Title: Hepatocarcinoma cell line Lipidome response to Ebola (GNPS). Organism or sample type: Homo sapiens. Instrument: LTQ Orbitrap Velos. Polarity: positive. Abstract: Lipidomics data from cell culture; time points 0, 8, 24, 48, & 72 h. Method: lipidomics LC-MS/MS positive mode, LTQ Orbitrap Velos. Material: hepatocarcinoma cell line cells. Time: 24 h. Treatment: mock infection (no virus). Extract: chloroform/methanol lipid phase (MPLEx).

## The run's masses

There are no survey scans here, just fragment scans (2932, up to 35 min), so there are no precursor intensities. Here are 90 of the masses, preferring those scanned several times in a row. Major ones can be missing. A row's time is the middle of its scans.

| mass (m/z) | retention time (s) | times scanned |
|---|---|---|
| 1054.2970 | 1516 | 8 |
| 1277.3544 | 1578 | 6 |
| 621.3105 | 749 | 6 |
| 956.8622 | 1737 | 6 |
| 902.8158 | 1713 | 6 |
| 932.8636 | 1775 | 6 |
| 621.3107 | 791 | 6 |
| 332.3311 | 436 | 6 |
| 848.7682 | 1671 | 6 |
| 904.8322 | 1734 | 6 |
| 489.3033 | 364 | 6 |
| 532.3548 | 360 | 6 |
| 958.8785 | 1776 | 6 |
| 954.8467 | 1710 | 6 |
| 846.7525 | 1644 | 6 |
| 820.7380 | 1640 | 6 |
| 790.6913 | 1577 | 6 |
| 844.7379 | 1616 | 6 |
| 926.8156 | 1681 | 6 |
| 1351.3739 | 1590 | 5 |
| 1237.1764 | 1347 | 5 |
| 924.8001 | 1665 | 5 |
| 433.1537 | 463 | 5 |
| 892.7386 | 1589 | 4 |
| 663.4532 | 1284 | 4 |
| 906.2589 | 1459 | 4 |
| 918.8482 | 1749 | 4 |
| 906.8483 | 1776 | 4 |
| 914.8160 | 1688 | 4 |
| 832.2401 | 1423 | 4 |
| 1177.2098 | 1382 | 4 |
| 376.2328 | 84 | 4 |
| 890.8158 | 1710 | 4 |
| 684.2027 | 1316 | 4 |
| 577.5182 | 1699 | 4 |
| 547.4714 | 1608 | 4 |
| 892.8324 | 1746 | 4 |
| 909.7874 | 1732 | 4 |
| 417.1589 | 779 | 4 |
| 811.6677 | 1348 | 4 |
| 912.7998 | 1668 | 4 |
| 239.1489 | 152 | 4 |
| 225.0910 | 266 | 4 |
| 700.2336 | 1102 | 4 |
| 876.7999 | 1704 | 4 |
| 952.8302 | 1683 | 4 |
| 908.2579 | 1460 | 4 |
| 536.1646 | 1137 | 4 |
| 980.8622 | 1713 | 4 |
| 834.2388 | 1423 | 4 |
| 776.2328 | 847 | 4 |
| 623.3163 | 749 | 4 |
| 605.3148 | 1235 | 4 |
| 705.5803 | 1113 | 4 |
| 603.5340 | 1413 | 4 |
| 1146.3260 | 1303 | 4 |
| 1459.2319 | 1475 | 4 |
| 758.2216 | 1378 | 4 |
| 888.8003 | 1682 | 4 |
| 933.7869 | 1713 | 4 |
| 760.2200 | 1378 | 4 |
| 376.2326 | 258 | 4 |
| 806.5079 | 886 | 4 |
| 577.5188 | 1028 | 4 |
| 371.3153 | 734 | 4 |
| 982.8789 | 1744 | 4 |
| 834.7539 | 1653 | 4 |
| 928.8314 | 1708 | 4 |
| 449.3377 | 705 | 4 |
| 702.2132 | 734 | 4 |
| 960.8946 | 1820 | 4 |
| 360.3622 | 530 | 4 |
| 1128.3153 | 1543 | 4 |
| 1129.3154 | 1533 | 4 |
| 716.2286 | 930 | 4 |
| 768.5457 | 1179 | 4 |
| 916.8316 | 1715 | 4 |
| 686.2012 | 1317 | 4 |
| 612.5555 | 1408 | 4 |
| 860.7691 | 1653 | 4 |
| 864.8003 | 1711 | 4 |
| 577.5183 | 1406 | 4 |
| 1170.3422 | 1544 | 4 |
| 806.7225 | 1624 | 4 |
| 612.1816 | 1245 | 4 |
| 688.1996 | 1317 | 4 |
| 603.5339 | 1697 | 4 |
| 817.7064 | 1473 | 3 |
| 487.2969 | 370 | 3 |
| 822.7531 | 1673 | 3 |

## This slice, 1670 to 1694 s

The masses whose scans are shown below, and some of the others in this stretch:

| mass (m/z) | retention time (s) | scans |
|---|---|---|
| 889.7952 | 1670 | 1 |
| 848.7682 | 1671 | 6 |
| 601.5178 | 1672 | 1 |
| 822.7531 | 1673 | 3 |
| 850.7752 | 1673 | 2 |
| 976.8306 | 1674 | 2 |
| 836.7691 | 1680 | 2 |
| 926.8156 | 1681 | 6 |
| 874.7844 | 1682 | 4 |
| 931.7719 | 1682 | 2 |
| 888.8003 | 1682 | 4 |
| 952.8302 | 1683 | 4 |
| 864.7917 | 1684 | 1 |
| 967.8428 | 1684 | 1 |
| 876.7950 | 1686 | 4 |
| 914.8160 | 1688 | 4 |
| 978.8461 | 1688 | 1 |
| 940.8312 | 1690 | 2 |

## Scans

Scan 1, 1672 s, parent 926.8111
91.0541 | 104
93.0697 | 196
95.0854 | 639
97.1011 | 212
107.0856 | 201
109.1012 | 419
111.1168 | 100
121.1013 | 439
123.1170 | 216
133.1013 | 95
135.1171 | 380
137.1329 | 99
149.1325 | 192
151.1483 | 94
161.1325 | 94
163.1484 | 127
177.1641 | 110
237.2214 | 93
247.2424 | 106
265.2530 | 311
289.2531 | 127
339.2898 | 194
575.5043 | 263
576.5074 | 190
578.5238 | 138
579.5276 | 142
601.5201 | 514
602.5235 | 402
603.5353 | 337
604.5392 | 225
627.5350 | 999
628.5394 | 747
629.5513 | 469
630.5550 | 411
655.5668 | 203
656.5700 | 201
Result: Ion formula probably C59H108NO6+.
Fragment ions: 655.5668 C43H75O4+; 629.5513 C41H73O4+; 627.5350 C41H71O4+; 603.5353 C39H71O4+; 601.5201 C39H69O4+; 575.5043 C37H67O4+; 339.2898 C21H39O3+; 289.2531 C20H33O+; 265.2530 C18H33O+; 247.2424 C18H31+; 237.2214 C16H29O+; 177.1641 C13H21+; 163.1484 C12H19+; 161.1325 C12H17+; 151.1483 C11H19+; 149.1325 C11H17+; 137.1329 C10H17+; 135.1171 C10H15+; 133.1013 C10H13+; 123.1170 C9H15+; 121.1013 C9H13+; 111.1168 C8H15+; 109.1012 C8H13+; 107.0856 C8H11+; 97.1011 C7H13+; 95.0854 C7H11+; 93.0697 C7H9+; 91.0541 C7H7+

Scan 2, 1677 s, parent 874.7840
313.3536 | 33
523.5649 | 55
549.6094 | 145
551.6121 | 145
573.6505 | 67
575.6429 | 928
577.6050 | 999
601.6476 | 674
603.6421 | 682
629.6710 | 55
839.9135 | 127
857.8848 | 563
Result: Ion formula probably C55H104NO6+.

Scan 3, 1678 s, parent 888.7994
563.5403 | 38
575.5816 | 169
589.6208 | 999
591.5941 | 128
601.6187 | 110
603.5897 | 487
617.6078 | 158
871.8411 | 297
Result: Composition C56H106NO6+; not identified further. This scan alone may not settle the call.

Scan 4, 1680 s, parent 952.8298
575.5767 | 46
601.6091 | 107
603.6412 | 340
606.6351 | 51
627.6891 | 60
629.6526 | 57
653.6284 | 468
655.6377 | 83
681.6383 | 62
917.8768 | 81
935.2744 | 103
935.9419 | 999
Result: Ion formula probably C61H110NO6+. Some main peaks are unassigned, so the spectrum may be mixed.

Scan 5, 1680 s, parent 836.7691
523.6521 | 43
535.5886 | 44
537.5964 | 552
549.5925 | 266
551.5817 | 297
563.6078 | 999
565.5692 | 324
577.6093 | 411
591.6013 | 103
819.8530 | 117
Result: Ion formula probably C52H102NO6+. This scan alone may not settle the call.

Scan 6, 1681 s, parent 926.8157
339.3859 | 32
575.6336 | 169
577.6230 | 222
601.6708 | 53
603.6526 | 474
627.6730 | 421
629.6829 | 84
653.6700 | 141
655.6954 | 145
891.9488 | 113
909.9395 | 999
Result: Composition C59H108NO6+; not identified further. This scan alone may not settle the call.

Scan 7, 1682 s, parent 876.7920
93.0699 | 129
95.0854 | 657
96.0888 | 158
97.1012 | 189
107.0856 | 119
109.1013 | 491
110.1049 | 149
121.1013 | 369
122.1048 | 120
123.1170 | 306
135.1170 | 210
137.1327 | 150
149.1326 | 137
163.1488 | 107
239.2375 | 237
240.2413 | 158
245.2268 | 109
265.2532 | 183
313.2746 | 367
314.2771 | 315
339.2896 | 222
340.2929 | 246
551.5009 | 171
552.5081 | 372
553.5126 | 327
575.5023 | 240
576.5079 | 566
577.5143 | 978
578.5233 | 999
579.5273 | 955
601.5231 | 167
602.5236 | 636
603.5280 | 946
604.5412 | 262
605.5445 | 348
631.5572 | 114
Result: Ion formula probably C55H104NO6+. What was isolated is the M+2 isotope of that ion.

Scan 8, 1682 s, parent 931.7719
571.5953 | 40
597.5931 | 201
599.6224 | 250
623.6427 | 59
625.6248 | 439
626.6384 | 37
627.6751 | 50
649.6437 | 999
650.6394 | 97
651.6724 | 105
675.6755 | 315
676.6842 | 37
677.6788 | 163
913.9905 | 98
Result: Composition C59H104NaO6+; not identified further. This scan alone may not settle the call.

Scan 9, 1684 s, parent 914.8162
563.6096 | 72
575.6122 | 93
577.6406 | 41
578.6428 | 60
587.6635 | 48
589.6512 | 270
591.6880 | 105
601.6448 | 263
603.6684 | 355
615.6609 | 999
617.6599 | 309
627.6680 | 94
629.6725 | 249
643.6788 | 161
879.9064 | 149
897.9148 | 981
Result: Ion formula probably C58H108NO6+.

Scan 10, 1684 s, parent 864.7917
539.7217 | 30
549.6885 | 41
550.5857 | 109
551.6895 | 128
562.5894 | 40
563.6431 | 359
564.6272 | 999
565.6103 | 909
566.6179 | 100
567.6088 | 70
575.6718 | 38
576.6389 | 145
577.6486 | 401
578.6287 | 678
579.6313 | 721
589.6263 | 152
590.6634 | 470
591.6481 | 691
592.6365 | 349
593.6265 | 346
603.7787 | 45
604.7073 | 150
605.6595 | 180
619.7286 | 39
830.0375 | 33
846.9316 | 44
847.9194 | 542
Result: Ion formula probably C54H104NO6+. What was isolated is the M+2 isotope of that ion.

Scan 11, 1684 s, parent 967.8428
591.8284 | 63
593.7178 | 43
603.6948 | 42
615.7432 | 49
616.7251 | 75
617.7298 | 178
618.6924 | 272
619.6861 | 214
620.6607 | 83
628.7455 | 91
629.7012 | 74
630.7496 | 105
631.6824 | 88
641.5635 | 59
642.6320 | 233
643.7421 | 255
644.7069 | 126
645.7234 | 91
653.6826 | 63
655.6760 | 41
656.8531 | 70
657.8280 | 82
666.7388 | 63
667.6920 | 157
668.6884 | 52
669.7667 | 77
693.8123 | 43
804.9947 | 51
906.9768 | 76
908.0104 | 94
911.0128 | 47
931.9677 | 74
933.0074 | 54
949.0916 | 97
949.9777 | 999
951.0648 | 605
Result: Composition C61H111N2O6+; not identified further. This ion alone may not settle the call.

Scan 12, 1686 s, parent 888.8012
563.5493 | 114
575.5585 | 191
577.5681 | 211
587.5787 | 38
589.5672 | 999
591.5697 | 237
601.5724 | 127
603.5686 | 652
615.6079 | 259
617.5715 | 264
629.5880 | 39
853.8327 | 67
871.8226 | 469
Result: Ion formula probably C56H106NO6+.

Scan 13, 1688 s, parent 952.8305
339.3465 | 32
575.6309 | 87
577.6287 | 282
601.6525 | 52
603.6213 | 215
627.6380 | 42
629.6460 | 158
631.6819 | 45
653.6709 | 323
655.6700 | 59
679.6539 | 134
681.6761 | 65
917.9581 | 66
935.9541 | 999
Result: Composition C61H110NO6+; not identified further. This scan alone may not settle the call.

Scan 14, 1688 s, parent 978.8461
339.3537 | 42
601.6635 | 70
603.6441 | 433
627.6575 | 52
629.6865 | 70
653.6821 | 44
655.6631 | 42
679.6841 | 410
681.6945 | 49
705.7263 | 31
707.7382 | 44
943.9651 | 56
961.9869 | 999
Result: Ion formula probably C63H112NO6+. This scan alone may not settle the call. Some main peaks are unassigned, so the spectrum may be mixed.

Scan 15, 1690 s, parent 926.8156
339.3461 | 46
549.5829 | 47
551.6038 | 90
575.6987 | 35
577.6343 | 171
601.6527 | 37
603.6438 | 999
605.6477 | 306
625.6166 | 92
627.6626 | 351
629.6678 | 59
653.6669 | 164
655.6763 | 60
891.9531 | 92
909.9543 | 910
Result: Composition C59H108NO6+; not identified further. This scan alone may not settle the call.

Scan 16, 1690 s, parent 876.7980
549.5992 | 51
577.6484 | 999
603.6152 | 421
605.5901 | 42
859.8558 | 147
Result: Ion formula probably C55H106NO6+. This scan alone may not settle the call.

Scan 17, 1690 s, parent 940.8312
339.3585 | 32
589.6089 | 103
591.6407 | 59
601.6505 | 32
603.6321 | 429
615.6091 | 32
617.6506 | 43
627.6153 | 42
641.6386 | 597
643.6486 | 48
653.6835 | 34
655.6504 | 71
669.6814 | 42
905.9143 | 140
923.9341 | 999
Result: Ion formula probably C60H110NO6+. Some main peaks are unassigned, so the spectrum may be mixed.

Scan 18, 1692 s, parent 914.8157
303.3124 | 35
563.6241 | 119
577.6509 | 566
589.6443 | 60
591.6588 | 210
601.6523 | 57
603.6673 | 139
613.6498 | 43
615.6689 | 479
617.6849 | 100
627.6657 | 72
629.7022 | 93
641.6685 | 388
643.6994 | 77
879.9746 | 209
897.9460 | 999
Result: Ion formula probably C58H108NO6+.

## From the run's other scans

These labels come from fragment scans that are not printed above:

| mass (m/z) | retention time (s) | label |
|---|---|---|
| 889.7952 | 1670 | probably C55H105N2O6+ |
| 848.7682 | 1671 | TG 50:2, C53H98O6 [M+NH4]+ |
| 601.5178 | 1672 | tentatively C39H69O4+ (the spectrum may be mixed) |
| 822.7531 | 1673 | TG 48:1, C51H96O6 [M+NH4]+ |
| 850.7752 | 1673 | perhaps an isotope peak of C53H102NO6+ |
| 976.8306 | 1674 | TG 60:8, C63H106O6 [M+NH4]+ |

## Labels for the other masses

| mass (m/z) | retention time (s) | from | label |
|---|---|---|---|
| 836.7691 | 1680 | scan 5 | tentatively C52H102NO6+ |
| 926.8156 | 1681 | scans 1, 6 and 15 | tentatively C59H108NO6+ |
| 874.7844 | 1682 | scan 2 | tentatively C55H104NO6+ |
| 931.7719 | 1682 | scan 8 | probably C59H104NaO6+ |
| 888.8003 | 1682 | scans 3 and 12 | probably C56H106NO6+ |
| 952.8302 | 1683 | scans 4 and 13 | tentatively C61H110NO6+ (the spectrum may be mixed) |
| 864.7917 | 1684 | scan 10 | perhaps an isotope peak of C54H104NO6+ |
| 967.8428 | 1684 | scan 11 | probably C61H111N2O6+ |
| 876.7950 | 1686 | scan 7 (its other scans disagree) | perhaps an isotope peak of C55H104NO6+ |
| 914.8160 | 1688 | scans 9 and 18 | tentatively C58H108NO6+ |
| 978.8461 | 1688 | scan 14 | tentatively C63H112NO6+ (the spectrum may be mixed) |
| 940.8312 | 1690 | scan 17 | tentatively C60H110NO6+ (the spectrum may be mixed) |